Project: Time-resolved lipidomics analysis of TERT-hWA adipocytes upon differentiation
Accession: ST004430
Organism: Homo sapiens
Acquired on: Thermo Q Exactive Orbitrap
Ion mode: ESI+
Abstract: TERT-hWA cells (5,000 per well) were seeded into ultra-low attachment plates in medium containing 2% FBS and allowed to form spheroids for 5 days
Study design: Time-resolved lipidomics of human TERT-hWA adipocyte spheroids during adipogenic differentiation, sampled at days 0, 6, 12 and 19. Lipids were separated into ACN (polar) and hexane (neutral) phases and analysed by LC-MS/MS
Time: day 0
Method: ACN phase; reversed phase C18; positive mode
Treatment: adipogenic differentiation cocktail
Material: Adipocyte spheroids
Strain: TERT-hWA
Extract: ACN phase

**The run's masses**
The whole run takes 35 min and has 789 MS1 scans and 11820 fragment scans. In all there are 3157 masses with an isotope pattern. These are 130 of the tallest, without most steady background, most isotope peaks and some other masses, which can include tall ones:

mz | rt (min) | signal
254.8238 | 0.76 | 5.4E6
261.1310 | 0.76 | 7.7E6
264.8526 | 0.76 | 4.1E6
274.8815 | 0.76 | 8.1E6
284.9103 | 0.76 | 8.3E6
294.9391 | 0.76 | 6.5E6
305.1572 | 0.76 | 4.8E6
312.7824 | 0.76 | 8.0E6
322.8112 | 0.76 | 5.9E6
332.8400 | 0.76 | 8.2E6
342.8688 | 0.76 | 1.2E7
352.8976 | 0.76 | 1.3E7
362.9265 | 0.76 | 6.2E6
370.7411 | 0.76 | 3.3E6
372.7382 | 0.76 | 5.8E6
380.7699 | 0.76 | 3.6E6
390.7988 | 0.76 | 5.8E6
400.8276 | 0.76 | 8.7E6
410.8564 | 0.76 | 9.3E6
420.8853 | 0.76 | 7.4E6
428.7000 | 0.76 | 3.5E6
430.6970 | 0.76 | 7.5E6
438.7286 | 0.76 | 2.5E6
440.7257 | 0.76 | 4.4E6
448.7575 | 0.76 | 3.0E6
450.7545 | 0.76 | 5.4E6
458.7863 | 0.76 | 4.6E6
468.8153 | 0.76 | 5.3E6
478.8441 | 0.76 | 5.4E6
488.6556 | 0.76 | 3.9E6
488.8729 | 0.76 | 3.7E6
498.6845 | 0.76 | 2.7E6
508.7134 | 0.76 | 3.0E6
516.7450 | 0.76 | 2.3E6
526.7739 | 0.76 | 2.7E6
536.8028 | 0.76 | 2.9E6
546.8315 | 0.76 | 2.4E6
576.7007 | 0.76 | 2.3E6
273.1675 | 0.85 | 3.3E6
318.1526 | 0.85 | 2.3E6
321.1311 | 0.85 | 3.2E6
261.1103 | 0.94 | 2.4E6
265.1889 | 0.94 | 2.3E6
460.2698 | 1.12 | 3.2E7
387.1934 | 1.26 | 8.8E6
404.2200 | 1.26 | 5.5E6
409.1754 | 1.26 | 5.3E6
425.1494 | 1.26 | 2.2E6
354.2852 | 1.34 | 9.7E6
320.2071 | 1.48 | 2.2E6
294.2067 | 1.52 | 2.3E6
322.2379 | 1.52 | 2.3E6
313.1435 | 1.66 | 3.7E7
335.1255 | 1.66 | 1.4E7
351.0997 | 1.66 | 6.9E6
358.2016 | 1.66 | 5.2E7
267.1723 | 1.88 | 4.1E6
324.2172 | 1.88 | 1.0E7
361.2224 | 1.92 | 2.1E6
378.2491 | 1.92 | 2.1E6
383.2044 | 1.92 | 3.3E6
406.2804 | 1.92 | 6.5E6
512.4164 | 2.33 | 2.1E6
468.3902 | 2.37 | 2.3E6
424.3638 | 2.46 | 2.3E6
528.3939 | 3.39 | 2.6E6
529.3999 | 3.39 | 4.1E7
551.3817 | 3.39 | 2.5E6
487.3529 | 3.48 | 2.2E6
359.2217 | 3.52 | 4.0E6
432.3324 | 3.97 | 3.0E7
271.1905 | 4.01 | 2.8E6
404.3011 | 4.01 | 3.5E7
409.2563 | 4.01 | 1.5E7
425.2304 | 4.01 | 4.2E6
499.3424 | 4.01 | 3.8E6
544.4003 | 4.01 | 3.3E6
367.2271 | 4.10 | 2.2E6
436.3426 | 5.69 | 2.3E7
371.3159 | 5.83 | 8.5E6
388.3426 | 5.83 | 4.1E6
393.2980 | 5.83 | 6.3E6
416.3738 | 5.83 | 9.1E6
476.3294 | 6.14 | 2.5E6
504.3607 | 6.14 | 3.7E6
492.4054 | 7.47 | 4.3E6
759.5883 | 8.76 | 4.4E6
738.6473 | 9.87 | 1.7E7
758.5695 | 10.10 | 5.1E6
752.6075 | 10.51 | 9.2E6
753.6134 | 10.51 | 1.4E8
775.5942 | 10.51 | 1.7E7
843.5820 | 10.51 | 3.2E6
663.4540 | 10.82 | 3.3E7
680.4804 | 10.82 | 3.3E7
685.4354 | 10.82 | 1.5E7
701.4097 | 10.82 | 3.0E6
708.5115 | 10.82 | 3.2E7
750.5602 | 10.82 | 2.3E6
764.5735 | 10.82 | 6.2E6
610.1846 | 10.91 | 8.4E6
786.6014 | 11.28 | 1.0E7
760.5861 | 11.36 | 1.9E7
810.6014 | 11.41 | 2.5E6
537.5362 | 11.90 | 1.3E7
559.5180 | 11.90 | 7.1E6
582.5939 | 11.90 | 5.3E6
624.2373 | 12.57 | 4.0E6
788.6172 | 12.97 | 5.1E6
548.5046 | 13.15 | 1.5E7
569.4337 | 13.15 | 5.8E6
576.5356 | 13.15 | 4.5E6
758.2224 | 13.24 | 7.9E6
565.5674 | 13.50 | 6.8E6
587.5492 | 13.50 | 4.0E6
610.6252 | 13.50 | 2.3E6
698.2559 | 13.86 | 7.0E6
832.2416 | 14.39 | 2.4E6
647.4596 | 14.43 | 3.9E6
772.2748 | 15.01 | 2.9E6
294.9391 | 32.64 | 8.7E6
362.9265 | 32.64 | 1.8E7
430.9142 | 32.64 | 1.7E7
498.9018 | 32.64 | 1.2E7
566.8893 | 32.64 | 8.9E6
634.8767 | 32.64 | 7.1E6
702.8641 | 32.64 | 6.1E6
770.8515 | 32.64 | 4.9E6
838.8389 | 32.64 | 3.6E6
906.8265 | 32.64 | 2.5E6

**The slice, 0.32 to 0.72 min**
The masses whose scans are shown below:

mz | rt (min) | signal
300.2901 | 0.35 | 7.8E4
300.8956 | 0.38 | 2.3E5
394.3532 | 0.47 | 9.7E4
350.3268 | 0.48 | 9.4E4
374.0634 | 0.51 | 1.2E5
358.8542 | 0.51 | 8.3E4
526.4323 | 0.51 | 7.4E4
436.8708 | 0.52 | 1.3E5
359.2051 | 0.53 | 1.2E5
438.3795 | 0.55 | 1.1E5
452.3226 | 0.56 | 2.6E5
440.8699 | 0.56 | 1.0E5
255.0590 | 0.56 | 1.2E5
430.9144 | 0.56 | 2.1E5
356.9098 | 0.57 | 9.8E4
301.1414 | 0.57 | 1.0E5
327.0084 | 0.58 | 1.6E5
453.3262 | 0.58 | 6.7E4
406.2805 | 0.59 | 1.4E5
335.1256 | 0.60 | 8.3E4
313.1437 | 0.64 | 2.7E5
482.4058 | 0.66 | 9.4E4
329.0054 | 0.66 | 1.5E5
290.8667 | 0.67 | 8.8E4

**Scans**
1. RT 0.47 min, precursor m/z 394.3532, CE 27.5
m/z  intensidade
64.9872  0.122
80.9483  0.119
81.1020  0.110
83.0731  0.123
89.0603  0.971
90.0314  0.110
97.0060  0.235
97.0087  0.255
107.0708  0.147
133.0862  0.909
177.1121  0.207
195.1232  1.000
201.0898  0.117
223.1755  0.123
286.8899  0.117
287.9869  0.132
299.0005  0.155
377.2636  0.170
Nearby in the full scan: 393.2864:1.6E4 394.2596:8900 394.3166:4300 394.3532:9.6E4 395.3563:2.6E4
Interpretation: C21H48NO5+; most likely C21H44O5 as [M+NH4]+. No structure assigned.
Structure candidates for C21H44O5 [M+NH4]+, most likely first: 2-[2-[2-(2-tridecoxyethoxy)ethoxy]ethoxy]ethanol, CCCCCCCCCCCCCOCCOCCOCCOCCO: 0.23 | CCCCCCCCCCCC(C)OCCOCCOCCOCCO (in silico): 0.04 | not listed: 0.73
Peak assignments: 107.0708 = C4H11O3+ | 195.1232 = C8H19O5+ (loss of C13H29N)

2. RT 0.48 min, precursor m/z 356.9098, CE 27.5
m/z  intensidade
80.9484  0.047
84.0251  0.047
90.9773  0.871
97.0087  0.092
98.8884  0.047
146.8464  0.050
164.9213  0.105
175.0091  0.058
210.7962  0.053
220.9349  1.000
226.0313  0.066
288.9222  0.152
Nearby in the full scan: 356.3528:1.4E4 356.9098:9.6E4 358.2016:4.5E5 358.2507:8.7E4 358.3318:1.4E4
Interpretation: Reads as inorganic or metal-containing ion. This scan alone may not settle the call.

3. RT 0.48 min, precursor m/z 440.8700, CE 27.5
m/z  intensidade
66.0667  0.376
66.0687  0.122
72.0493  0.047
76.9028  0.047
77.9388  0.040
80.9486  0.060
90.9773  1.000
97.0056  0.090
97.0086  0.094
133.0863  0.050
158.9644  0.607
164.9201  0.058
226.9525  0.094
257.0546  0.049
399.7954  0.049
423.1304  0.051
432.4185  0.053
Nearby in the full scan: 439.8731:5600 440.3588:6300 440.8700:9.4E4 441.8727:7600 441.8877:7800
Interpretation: Reads as inorganic or metal-containing ion.

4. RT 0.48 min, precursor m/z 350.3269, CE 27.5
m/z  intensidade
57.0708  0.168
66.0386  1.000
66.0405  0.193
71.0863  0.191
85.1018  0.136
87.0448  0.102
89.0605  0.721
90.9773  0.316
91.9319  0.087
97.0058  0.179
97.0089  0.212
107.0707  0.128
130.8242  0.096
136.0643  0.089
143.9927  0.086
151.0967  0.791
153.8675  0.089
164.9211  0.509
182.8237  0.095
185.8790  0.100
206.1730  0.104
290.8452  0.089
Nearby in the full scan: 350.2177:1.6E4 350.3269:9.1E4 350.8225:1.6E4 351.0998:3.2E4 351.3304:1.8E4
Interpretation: C19H44NO4+; most likely C19H40O4 as [M+NH4]+. No structure assigned. Much of the strong signal is not assigned to this ion.

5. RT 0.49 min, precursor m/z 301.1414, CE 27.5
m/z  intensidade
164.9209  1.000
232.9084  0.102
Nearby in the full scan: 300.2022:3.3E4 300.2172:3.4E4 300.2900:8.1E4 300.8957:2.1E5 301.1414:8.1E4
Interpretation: The ion is C16H22NaO4+. Another ion of the same compound would help confirm this. Much of the strong signal is not assigned to this ion. The spectrum may be mixed.

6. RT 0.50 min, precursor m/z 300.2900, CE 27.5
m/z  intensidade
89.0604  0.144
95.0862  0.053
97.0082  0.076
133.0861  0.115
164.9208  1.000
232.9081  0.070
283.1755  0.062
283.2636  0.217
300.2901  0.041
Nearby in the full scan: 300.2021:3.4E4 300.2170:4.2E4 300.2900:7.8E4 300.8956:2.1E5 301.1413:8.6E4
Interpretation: Best ion formula, uncertain: C18H38NO2+. Much of the strong signal is not assigned to this ion. The spectrum may be mixed.

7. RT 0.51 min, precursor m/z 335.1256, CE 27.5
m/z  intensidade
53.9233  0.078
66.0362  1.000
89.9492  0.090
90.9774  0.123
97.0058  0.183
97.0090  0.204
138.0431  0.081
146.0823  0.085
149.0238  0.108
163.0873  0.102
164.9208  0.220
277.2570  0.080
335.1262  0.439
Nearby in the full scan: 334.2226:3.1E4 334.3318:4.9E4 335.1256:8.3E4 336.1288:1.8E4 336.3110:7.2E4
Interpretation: The ion is C19H20NaO4+. Another ion of the same compound would help confirm this. Much of the strong signal is not assigned to this ion.

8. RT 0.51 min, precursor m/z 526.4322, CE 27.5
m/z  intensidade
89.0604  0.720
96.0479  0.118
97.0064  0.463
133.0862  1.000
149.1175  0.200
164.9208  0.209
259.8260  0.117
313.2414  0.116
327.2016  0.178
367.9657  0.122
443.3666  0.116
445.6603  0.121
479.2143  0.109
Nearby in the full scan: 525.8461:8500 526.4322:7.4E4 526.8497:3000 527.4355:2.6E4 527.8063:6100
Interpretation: C27H60NO8+; most likely C27H56O8 as [M+NH4]+. No structure assigned.
Structure candidates for C27H56O8 [M+NH4]+, most likely first: CCCCCCCCCCCCCOCCOCCOCCOCCOCCOCCOCCO: 0.44 | CC(C)CCCCCCCCCCOCCOCCOCCOCCOCCOCCOCCO: 0.08 | not listed: 0.48
Peak assignments: 149.1175 = C7H17O3+ | 327.2016 = C14H31O8+ (loss of C13H29N)

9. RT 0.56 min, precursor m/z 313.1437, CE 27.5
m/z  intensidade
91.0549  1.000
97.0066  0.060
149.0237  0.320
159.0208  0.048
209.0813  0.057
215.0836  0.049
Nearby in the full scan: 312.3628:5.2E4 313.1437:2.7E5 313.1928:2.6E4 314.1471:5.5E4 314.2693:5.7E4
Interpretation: [M+H]+ of C19H20O4; probably Benzyl butyl phthalate, CCCCOC(=O)c1ccccc1C(=O)OCc1ccccc1 or a near isomer.
Peak assignments: 91.0549 = C7H7+ | 149.0237 = C8H5O3+ (loss of C11H16O) | 209.0813 = C11H13O4+ (loss of C8H8)

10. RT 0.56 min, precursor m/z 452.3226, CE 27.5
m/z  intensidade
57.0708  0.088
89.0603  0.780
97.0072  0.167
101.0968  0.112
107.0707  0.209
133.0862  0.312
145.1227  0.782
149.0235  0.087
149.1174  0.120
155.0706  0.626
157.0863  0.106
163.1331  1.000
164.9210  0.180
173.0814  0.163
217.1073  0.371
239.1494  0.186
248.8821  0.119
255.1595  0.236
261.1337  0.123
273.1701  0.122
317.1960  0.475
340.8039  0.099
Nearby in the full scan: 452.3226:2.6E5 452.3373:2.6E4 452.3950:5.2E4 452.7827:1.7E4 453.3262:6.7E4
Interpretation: [M+NH4]+ of C22H42O8; probably Bis[2-(2-butoxyethoxy)ethyl] hexandioate, CCCCOCCOCCOC(=O)CCCCC(=O)OCCOCCOCCCC or a near isomer.
Structure candidates for C22H42O8 [M+NH4]+, most likely first: Bis[2-(2-butoxyethoxy)ethyl] hexandioate, CCCCOCCOCCOC(=O)CCCCC(=O)OCCOCCOCCCC: 0.39 | not listed: 0.61
Peak assignments: 57.0708 = C4H9+ | 89.0603 = C4H9O2+ | 101.0968 = C6H13O+ | 107.0707 = C4H11O3+ | 133.0862 = C6H13O3+ | 145.1227 = C8H17O2+ | 149.0235 = C8H5O3+ | 149.1174 = C7H17O3+ | 155.0706 = C8H11O3+ | 157.0863 = C8H13O3+ | 163.1331 = C8H19O3+ | 173.0814 = C8H13O4+ | 217.1073 = C10H17O5+ | 239.1494 = C10H23O6+

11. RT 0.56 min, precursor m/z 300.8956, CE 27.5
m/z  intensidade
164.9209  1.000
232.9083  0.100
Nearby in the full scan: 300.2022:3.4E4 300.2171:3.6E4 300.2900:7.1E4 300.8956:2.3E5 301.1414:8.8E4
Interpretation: Reads as inorganic or metal-containing ion.

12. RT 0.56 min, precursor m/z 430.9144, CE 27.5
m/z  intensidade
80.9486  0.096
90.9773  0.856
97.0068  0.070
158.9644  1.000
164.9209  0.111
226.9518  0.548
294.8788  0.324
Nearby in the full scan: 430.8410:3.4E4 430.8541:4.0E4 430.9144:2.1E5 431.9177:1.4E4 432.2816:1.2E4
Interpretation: Reads as salt cluster ion.

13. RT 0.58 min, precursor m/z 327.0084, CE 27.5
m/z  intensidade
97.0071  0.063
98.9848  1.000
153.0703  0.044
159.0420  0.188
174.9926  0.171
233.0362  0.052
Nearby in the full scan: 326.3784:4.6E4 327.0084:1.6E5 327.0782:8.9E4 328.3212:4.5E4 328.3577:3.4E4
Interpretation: Best ion formula, uncertain: C9H19Cl3O4P+.

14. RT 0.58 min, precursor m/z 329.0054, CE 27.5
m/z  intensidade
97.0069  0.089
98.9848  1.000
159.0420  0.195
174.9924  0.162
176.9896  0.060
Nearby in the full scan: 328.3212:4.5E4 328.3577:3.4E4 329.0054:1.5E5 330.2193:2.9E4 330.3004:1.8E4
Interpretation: Best ion formula, uncertain: C9H19Cl3O4P+. What was isolated is the M+2 isotope of that ion.

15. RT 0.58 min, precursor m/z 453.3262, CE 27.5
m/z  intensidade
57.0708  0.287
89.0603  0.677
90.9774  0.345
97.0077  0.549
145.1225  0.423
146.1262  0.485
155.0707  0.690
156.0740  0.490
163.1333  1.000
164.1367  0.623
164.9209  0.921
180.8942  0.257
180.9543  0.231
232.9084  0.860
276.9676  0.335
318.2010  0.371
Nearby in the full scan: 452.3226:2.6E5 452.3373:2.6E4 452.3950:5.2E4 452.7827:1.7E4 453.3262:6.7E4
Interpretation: The ion is C22H46NO8+. What was isolated is the M+1 isotope of that ion.

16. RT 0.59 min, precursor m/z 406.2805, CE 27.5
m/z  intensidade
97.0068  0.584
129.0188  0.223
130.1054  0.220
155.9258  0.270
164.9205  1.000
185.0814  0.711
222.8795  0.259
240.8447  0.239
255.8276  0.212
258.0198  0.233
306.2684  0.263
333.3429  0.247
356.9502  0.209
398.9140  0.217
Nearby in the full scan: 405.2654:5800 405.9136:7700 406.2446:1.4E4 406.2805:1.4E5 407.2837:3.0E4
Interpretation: Best ion formula, uncertain: C20H40NO7+. The call may need more than this one scan. Much of the strong signal is not assigned to this ion.

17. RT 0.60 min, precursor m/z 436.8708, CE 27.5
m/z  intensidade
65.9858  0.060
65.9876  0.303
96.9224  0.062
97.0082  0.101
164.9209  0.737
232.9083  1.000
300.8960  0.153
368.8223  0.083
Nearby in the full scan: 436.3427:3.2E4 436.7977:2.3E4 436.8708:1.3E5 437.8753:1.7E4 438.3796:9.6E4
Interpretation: Reads as inorganic or metal-containing ion.

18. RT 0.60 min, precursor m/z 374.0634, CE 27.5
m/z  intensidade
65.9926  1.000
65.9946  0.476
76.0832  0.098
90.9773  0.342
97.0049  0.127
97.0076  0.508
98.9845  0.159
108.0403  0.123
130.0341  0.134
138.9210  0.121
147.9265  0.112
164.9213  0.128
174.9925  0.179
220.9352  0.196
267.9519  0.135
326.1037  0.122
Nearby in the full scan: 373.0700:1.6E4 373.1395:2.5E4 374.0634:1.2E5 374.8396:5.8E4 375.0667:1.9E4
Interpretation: Reads as inorganic or metal-containing ion. This scan alone may not settle the call.

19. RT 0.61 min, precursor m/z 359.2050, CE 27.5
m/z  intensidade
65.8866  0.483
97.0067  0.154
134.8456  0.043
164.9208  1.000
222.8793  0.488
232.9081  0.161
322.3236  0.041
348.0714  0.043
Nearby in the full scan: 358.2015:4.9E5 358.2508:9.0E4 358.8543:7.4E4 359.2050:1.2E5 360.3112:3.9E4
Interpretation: Best ion formula, uncertain: C21H28NO4+. What was isolated is the M+1 isotope of that ion.

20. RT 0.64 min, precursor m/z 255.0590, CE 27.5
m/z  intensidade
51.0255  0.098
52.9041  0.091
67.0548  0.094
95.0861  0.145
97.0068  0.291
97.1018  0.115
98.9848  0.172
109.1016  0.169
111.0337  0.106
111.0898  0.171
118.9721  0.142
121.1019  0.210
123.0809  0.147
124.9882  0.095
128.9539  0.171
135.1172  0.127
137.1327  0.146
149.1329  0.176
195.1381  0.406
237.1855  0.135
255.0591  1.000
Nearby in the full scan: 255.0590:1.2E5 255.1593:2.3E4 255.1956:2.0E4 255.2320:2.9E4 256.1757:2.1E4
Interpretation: No confident formula. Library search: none.

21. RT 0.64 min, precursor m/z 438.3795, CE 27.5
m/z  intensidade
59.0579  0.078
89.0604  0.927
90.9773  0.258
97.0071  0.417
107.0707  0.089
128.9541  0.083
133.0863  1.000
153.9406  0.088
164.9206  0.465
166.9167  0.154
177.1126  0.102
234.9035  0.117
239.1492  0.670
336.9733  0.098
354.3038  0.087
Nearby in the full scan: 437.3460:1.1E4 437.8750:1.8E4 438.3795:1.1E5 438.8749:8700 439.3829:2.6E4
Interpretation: C23H52NO6+; most likely C23H48O6 as [M+NH4]+. No structure assigned.
Structure candidates for C23H48O6 [M+NH4]+, most likely first: 2-[2-[2-[2-(2-tridecoxyethoxy)ethoxy]ethoxy]ethoxy]ethanol, CCCCCCCCCCCCCOCCOCCOCCOCCOCCO: 0.15 | CCCCCCCCCCCC(C)OCCOCCOCCOCCOCCO (in silico): 0.08 | not listed: 0.77
Peak assignments: 107.0707 = C4H11O3+ | 239.1492 = C10H23O6+ (loss of C13H29N)

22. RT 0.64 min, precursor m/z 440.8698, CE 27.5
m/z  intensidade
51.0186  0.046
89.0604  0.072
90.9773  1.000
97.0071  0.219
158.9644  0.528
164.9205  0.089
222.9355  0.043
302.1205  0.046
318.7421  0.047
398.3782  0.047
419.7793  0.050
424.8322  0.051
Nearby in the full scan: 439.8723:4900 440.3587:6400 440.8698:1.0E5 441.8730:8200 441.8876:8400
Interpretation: Reads as inorganic or metal-containing ion.

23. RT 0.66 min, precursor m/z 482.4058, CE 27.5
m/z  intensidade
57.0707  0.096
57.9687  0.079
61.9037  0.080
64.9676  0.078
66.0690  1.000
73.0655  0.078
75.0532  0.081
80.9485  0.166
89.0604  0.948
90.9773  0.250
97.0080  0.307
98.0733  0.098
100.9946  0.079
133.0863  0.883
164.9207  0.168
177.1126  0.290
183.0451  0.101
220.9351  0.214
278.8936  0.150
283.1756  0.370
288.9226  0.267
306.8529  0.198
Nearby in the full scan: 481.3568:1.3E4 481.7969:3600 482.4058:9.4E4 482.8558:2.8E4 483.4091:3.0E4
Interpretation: C25H56NO7+; most likely C25H52O7 as [M+NH4]+. No structure assigned. Much of the strong signal is not assigned to this ion.

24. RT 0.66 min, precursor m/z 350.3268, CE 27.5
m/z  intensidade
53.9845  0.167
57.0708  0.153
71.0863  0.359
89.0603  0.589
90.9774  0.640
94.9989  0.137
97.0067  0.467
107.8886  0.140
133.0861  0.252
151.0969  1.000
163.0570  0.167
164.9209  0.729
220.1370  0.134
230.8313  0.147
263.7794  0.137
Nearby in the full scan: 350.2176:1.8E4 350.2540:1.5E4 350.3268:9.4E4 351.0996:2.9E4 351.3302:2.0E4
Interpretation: The ion is C19H44NO4+. This scan alone may not settle the call. Much of the strong signal is not assigned to this ion.

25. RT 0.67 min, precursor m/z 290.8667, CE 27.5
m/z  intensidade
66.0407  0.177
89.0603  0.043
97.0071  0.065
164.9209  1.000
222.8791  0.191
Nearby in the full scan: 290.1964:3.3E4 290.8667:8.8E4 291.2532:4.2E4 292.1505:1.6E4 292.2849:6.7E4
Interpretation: Reads as inorganic or metal-containing ion.

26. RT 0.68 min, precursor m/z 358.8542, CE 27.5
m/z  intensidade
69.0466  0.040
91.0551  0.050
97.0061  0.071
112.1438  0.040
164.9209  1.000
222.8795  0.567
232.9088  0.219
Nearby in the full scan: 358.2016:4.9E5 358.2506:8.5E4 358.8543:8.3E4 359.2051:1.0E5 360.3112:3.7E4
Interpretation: Reads as inorganic or metal-containing ion. The spectrum may be mixed.

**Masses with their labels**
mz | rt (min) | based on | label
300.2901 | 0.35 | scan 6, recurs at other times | tentatively C18H38NO2+ (the spectrum may be mixed) (perhaps background, or a peak's tail)
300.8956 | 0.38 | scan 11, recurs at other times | probably an inorganic or metal-containing ion (perhaps background, or a peak's tail)
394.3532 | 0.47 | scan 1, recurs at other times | probably C21H44O5 [M+NH4]+ (perhaps background, or a peak's tail)
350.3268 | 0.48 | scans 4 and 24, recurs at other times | probably C19H40O4 [M+NH4]+ (the spectrum may be mixed) (perhaps background, or a peak's tail)
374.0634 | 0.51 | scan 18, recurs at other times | probably an inorganic or metal-containing ion (perhaps background, or a peak's tail)
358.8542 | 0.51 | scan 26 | probably an inorganic or metal-containing ion
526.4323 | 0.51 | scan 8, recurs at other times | probably C27H56O8 [M+NH4]+ (perhaps background, or a peak's tail)
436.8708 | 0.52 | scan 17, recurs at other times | probably an inorganic or metal-containing ion (perhaps background, or a peak's tail)
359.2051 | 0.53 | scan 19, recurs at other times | perhaps an isotope peak of C21H28NO4+ (perhaps background, or a peak's tail)
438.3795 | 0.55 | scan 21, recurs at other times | probably C23H48O6 [M+NH4]+ (perhaps background, or a peak's tail)
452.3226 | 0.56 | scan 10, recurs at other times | likely Bis[2-(2-butoxyethoxy)ethyl] hexandioate or an isomer, C22H42O8 [M+NH4]+, usually a lab contaminant (perhaps background, or a peak's tail)
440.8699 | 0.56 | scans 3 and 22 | probably an inorganic or metal-containing ion
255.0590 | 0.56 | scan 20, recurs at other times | unknown (perhaps background, or a peak's tail)
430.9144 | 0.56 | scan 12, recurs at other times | probably a salt cluster ion (perhaps background, or a peak's tail)
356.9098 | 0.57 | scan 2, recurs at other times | probably an inorganic or metal-containing ion (perhaps background, or a peak's tail)
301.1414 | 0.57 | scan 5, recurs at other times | probably C16H22NaO4+ (the spectrum may be mixed) (perhaps background, or a peak's tail)
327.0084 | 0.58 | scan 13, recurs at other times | tentatively C9H19Cl3O4P+ (perhaps background, or a peak's tail)
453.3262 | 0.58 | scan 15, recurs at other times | perhaps an isotope peak of C22H46NO8+ (perhaps background, or a peak's tail)
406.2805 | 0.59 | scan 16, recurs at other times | tentatively C20H40NO7+ (the spectrum may be mixed) (perhaps background, or a peak's tail)
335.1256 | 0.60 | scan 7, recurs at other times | probably C19H20NaO4+ (the spectrum may be mixed) (perhaps background, or a peak's tail)
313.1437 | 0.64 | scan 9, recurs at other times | likely Benzyl butyl phthalate or an isomer, C19H20O4 [M+H]+, usually a lab contaminant (perhaps background, or a peak's tail)
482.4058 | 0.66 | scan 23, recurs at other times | probably C25H52O7 [M+NH4]+ (the spectrum may be mixed) (perhaps background, or a peak's tail)
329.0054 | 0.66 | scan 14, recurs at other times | perhaps an isotope peak of C9H19Cl3O4P+ (perhaps background, or a peak's tail)
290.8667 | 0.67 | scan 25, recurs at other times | probably an inorganic or metal-containing ion (perhaps background, or a peak's tail)